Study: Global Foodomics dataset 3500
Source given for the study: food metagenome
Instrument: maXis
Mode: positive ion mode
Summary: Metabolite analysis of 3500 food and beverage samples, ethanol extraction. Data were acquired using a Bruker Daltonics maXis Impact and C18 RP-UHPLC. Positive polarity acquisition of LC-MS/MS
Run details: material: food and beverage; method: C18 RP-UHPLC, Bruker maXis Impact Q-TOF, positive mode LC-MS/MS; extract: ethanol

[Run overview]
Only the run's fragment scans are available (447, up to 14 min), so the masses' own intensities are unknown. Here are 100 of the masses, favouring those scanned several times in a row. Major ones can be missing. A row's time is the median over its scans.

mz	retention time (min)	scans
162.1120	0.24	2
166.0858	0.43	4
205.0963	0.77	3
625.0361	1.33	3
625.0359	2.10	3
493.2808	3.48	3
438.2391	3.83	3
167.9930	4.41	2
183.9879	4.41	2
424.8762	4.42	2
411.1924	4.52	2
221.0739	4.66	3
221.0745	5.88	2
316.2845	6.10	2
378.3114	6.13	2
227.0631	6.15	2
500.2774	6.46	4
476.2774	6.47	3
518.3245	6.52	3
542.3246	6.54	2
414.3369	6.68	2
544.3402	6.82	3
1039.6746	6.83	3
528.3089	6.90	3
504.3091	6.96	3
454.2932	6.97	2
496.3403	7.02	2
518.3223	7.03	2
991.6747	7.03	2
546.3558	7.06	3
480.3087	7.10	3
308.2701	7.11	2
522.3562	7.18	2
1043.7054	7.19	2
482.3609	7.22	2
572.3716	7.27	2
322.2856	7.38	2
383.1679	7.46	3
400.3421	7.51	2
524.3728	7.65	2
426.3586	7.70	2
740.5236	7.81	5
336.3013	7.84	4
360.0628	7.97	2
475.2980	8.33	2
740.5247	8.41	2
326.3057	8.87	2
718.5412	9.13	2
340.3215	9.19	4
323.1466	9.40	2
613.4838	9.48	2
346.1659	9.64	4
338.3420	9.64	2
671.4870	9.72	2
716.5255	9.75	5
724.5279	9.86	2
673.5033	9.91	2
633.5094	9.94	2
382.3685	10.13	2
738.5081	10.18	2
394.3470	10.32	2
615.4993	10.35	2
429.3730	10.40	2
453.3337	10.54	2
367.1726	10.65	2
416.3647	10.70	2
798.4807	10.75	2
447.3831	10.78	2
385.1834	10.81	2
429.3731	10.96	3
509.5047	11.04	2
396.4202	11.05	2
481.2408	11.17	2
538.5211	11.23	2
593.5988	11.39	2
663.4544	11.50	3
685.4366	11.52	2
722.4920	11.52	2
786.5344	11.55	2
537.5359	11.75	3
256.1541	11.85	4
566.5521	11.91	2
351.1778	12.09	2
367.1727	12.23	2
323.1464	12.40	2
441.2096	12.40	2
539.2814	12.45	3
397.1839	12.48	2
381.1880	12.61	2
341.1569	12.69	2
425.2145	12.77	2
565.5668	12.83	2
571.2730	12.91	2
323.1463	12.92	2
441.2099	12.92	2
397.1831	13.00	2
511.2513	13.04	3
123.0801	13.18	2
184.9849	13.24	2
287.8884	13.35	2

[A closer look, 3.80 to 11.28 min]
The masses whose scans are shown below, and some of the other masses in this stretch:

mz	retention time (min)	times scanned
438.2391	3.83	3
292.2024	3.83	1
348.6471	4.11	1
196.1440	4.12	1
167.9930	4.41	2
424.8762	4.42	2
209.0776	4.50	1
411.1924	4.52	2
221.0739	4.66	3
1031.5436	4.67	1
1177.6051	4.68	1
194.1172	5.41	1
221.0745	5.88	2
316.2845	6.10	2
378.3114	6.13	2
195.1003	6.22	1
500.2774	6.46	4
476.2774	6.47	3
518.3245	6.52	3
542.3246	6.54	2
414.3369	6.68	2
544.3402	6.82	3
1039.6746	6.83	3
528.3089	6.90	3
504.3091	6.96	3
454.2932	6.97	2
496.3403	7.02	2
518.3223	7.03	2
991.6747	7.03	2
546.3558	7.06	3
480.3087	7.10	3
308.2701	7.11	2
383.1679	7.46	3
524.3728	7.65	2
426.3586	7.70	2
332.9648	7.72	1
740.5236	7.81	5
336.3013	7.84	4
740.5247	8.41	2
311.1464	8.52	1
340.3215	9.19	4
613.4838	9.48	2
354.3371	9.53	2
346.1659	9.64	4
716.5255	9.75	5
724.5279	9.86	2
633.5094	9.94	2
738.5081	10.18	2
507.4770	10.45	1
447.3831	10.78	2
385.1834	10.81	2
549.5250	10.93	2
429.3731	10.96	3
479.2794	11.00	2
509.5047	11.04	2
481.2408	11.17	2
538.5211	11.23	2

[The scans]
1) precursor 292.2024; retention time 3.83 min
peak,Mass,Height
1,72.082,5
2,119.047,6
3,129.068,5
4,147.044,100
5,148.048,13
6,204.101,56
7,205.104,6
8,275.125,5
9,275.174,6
Likely formula C16H25N3O2 ([M+H]+, ion C16H26N3O2+). Confidence 0.94.
Fragment ions: 147.044: C9H7O2+ | 204.101: C12H14NO2+ (C4H12N2 lost) | 275.174: C16H23N2O2+ (NH3 lost)
Structure candidates for C16H25N3O2 [M+H]+, most likely first: p-Coumaroyl spermidine, NCCCNCCCCNC(=O)C=Cc1ccc(O)cc1 0.18 | NCCCCNCCCNC(=O)C=Cc1ccc(O)cc1 (in silico) 0.16 | something else 0.66

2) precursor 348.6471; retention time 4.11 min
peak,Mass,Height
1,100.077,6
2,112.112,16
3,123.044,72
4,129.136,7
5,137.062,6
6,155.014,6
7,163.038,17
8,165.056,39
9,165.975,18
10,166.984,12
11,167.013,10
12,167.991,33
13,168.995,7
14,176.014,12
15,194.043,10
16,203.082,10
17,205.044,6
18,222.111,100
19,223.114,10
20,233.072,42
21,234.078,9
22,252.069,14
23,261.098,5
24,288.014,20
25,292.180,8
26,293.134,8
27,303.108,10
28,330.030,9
By mass alone: 112.112 C7H14N+.

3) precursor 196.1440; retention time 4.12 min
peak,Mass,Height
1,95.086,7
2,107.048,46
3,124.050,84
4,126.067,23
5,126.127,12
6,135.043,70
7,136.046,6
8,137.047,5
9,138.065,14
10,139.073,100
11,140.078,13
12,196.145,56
Best ion formula, uncertain: C10H18N3O+. The call may need more than this one scan. Confidence 0.59.
Fragment ions: 95.086: C7H11+ | 107.048: C7H7O+ (C3H11N3 lost) | 124.050: C5H6N3O+ (C5H12 lost) | 126.127: C8H16N+ (C2H2N2O lost) | 138.065: C6H8N3O+ (C4H10 lost) | 139.073: C6H9N3O+• | 196.145: C10H18N3O+ (precursor)
Structure candidates for C10H17N3O [M+H]+, most likely first: CCCCCC=C1C(=O)NC(=N)N1C (in silico) 0.08 | 4-[[methyl(pentyl)amino]methylidene]-1H-imidazol-5-one, CCCCCN(C)C=C1N=CNC1=O 0.03 | something else 0.89

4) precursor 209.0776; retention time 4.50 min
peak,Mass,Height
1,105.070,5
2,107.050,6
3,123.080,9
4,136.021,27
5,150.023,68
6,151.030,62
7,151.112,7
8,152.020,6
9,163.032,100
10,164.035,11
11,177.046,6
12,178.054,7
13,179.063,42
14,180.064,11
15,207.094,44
Unknown.

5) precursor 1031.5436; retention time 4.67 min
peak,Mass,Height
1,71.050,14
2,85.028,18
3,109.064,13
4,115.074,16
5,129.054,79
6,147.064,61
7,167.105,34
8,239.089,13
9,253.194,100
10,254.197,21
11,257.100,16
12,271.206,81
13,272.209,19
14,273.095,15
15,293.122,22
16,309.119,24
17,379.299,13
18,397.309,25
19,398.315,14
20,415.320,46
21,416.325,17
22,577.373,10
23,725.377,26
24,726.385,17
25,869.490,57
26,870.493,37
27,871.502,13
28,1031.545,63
Composition C51H83O21+; not identified further. Confidence 1.00. Likely class: Steroids and steroid derivatives.
Fragment ions: 71.050: C4H7O+ | 85.028: C4H5O2+ | 109.064: C7H9O+ | 129.054: C6H9O3+ | 147.064: C6H11O4+ | 167.105: C10H15O2+ | 253.194: C19H25+ | 273.095: C12H17O7+ | 293.122: C12H21O8+ | 379.299: C27H39O+ | 397.309: C27H41O2+ | 398.315: C27H42O2+• | 415.320: C27H43O3+ | 577.373: C33H53O8+ | 725.377: C30H61O19+ | 869.490: C45H73O16+ | 870.493: C45H74O16+• | 871.502: C45H75O16+ | 1031.545: C51H83O21+ (precursor)

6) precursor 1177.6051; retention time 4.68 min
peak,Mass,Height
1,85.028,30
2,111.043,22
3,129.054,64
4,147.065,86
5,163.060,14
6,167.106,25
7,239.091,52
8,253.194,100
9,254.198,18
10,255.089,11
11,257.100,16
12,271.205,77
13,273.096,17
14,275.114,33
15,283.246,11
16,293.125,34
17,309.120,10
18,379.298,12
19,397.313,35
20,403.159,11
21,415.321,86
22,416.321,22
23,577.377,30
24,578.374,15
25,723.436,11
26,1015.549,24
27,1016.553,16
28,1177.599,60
Composition C57H93O25+; not identified further. Confidence 0.99. Likely class: Steroids and steroid derivatives.
Fragment ions: 85.028: C4H5O2+ | 111.043: C6H7O2+ | 129.054: C6H9O3+ | 147.065: C6H11O4+ | 163.060: C6H11O5+ | 167.106: C10H15O2+ | 239.091: C12H15O5+ | 253.194: C19H25+ | 271.205: C19H27O+ | 273.096: C12H17O7+ | 379.298: C27H39O+ | 403.159: C18H27O10+ | 415.321: C27H43O3+ | 723.436: C32H67O17+ | 1016.553: C51H84O20+• | 1177.599: C57H93O25+ (precursor)

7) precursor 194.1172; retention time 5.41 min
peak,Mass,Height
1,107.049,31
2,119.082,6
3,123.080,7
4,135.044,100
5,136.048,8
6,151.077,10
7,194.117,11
Composition C11H16NO2+; not identified further. Confidence 0.99.
Fragment ions: 107.049: C7H7O+ (C4H9NO lost) | 135.044: C8H7O2+ (C3H9N lost) | 194.117: C11H16NO2+ (precursor)

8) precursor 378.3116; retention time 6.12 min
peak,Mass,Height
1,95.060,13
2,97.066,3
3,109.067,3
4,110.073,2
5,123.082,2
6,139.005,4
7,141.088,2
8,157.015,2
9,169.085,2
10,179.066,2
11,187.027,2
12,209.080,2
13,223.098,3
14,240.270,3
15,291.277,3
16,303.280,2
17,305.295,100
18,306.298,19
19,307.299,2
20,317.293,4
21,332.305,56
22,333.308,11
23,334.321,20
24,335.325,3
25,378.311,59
Likely formula C22H39N3O2 ([M+H]+, ion C22H40N3O2+). Confidence 0.97. Likely class: Carboxylic acids and derivatives.
Fragment ions: 95.060: C5H7N2+ | 305.295: C20H37N2+ (C2H3NO2 lost) | 317.293: C21H37N2+ (CH3NO2 lost) | 332.305: C21H38N3+ (CH2O2 lost) | 334.321: C21H40N3+ (CO2 lost) | 378.311: C22H40N3O2+ (precursor)
Structure candidates for C22H39N3O2 [M+H]+, most likely first: CCCCCCCCCCCCCCCC1NC(C(=O)O)Cc2[nH]cnc21 (in silico) 0.19 | something else 0.81

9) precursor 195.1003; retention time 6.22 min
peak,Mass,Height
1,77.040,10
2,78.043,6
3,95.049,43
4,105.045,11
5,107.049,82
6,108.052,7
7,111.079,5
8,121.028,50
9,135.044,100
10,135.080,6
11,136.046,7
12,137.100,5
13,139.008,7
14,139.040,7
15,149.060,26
Best ion formula, uncertain: C9H16NaO3+. Possibly formed in the source. Some main peaks are unassigned, so the spectrum may be mixed.

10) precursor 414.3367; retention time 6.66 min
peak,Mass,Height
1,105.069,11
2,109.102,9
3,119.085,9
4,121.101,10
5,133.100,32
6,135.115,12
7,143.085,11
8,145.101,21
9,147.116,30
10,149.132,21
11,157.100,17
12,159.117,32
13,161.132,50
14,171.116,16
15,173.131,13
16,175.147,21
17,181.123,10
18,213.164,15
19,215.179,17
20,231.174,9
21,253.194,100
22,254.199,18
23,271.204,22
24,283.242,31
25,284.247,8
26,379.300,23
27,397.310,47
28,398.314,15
Composition C27H44NO2+; not identified further. Confidence 0.99.
Fragment ions: 105.069: C8H9+ | 109.102: C8H13+ | 119.085: C9H11+ | 121.101: C9H13+ | 133.100: C10H13+ | 143.085: C11H11+ | 145.101: C11H13+ | 147.116: C11H15+ | 149.132: C11H17+ | 157.100: C12H13+ | 159.117: C12H15+ | 161.132: C12H17+ | 171.116: C13H15+ | 213.164: C16H21+ | 215.179: C16H23+ | 231.174: C16H23O+ | 253.194: C19H25+ | 271.204: C19H27O+ | 283.242: C21H31+ | 379.300: C27H39O+ (H2O + NH3 lost) | 397.310: C27H41O2+ (NH3 lost)

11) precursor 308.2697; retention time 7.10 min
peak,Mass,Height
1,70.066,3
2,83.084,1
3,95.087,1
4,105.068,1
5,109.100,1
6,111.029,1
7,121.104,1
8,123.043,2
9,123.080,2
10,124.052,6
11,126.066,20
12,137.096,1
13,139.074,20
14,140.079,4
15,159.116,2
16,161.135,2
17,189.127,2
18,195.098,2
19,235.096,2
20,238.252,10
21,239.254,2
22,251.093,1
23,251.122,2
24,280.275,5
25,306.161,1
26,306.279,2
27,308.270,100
Candidate ion formulas, none certain: C18H34N3O+, score 0.41. Neutral losses: CO to 280.275. By mass alone: 137.096 C9H13O+, 126.066 C5H8N3O+.

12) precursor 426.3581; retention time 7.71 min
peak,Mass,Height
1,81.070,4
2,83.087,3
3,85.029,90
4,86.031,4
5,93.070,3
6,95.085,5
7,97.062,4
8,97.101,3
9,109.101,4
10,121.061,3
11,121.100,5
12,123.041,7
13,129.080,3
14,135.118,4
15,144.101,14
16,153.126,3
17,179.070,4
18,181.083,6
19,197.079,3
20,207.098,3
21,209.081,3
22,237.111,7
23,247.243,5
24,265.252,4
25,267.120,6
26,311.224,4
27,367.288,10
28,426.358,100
Composition C25H48NO4+; not identified further. Confidence 0.99. Likely class: Fatty Acyls.
Fragment ions: 81.070: C6H9+ | 85.029: C4H5O2+ | 95.085: C7H11+ | 109.101: C8H13+ | 121.100: C9H13+ | 144.101: C7H14NO2+ | 179.070: C10H11O3+ | 265.252: C18H33O+ | 426.358: C25H48NO4+ (precursor)

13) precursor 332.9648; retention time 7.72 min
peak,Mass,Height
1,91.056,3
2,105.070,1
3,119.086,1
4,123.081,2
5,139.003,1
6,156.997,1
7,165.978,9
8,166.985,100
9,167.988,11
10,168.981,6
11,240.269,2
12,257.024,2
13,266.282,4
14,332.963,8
Possibly a dimer of the ion at 166.985. Candidate ion formulas, none certain: C7H8N2NaO8P2+, score 0.12.

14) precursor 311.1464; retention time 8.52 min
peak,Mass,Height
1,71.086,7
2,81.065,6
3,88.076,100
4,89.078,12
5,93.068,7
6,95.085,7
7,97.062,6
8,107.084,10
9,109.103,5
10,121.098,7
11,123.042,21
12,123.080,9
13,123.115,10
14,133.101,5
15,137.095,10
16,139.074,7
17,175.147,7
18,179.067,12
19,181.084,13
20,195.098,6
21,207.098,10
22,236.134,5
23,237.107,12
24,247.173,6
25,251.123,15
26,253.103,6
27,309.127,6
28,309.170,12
Best ion formula, uncertain: C14H24NaO6+. The call may need more than this one scan. Some main peaks are unassigned, so the spectrum may be mixed.

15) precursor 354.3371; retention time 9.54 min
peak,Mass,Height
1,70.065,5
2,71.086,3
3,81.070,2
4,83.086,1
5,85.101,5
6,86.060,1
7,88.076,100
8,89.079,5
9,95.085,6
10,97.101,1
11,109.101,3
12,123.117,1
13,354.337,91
Composition C22H44NO2+; not identified further. Confidence 1.00.
Fragment ions: 70.065: C4H8N+ | 85.101: C6H13+ | 88.076: C4H10NO+ | 95.085: C7H11+ | 354.337: C22H44NO2+ (precursor)

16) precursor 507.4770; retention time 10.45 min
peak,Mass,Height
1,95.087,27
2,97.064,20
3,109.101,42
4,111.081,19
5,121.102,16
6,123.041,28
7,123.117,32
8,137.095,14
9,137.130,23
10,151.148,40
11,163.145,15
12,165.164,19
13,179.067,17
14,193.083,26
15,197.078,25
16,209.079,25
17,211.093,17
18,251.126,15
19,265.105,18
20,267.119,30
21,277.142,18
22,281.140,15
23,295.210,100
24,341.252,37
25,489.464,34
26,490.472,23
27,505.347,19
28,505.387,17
Neutral losses: H2O to 489.464. By mass alone: 151.148 C11H19+, 123.117 C9H15+, 111.081 C7H11O+, 109.101 C8H13+.

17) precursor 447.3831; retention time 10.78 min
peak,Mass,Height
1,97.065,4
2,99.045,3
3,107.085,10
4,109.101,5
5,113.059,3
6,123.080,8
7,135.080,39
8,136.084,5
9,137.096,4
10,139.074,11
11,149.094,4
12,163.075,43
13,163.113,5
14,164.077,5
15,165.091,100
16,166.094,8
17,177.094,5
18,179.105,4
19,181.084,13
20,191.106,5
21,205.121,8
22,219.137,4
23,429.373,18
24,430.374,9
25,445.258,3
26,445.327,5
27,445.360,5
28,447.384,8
Composition C29H51O3+; not identified further. Confidence 1.00. Likely class: Prenol lipids.
Fragment ions: 97.065: C6H9O+ | 107.085: C8H11+ | 109.101: C8H13+ | 135.080: C9H11O+ | 139.074: C8H11O2+ | 163.075: C10H11O2+ | 165.091: C10H13O2+ | 191.106: C12H15O2+ | 205.121: C13H17O2+ | 429.373: C29H49O2+ (H2O lost) | 447.384: C29H51O3+ (precursor)

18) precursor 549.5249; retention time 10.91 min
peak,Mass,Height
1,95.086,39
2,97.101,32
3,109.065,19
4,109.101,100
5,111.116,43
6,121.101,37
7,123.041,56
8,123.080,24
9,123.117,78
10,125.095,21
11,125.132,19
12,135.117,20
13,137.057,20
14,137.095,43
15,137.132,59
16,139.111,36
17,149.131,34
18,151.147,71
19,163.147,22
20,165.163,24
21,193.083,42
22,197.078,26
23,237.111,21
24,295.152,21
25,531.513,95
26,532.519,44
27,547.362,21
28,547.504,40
Precursor ion composition C36H69O3+; no structure assigned.
Fragment ions: 95.086: C7H11+ | 97.101: C7H13+ | 109.065: C7H9O+ | 109.101: C8H13+ | 111.116: C8H15+ | 121.101: C9H13+ | 123.117: C9H15+ | 125.095: C8H13O+ | 125.132: C9H17+ | 135.117: C10H15+ | 137.095: C9H13O+ | 137.132: C10H17+ | 139.111: C9H15O+ | 149.131: C11H17+ | 151.147: C11H19+ | 163.147: C12H19+ | 165.163: C12H21+ | 531.513: C36H67O2+ (H2O lost)

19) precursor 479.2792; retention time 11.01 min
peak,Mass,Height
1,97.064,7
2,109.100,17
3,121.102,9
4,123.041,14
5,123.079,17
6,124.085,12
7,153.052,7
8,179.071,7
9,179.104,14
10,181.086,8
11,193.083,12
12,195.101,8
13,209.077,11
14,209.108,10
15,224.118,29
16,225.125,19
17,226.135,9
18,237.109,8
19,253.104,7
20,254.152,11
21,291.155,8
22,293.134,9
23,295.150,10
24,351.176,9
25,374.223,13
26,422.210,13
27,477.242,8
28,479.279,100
Unknown.

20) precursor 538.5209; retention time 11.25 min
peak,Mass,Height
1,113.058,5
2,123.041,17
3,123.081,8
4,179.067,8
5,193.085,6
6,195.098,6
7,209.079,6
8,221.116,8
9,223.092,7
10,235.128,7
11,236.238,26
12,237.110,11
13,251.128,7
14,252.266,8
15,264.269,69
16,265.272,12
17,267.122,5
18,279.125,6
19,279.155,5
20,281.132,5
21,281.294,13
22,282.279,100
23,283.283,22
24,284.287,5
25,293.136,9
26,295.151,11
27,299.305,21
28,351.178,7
ceramide; Cer 34:1;O2; C34H67NO3; [M+H]+.
Fragment ions: 236.238: C16H30N+ | 282.279: C18H36NO+

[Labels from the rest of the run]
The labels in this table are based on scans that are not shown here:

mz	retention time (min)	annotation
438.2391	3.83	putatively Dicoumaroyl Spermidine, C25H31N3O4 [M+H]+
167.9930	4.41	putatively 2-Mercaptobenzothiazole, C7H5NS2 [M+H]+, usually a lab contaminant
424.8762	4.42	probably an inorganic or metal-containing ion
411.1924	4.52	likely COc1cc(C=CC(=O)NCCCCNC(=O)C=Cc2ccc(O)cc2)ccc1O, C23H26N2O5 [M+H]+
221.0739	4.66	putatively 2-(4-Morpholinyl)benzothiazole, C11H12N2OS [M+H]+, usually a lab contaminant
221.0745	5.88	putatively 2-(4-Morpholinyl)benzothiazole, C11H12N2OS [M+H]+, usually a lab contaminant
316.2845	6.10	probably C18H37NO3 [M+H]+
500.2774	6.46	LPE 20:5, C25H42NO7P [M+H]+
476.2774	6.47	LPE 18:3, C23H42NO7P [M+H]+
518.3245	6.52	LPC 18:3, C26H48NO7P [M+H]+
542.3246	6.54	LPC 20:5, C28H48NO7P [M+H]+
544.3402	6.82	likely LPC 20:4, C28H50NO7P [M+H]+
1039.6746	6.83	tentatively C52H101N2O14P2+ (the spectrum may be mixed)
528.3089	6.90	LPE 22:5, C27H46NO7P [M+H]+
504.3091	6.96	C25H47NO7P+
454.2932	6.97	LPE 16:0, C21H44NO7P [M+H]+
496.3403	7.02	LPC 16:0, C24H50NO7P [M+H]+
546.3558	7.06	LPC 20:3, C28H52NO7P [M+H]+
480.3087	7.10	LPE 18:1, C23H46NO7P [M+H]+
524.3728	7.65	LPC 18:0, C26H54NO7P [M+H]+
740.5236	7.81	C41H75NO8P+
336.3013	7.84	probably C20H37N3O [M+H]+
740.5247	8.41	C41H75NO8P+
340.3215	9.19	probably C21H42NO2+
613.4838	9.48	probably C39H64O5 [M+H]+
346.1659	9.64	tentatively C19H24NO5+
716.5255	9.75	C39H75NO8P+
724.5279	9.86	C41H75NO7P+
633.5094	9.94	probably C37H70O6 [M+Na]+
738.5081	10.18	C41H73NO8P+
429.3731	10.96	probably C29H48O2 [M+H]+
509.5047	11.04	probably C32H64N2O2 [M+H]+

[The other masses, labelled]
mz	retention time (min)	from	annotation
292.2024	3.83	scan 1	probably C16H25N3O2 [M+H]+
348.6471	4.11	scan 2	unassigned
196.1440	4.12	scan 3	tentatively C10H18N3O+
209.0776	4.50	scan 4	unassigned
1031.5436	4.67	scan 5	C51H83O21+
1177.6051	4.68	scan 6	C57H93O25+
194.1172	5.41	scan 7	C11H16NO2+
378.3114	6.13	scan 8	probably C22H39N3O2 [M+H]+
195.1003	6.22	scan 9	tentatively C9H16NaO3+ (the spectrum may be mixed)
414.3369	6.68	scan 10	C27H44NO2+
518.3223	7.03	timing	probably [M+Na]+ of the molecule that gives 496.3403 (LPC 16:0)
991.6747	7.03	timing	probably [2M+H]+ of the molecule that gives 496.3403 (LPC 16:0)
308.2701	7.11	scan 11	unassigned
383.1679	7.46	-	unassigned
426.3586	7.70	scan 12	C25H48NO4+
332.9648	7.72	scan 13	unassigned
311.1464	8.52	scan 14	tentatively C14H24NaO6+ (the spectrum may be mixed)
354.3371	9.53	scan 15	C22H44NO2+
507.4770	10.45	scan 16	unassigned
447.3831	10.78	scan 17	C29H51O3+
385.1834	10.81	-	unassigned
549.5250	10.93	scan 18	C36H69O3+
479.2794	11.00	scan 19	unassigned
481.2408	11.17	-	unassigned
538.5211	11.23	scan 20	Cer 34:1;O2, C34H67NO3 [M+H]+

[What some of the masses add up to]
- At 7.02 min, 3 masses probably come from one molecule, LPC 16:0 (C24H50NO7P): 496.3403 [M+H]+, 518.3223 [M+Na]+ and 991.6747 [2M+H]+.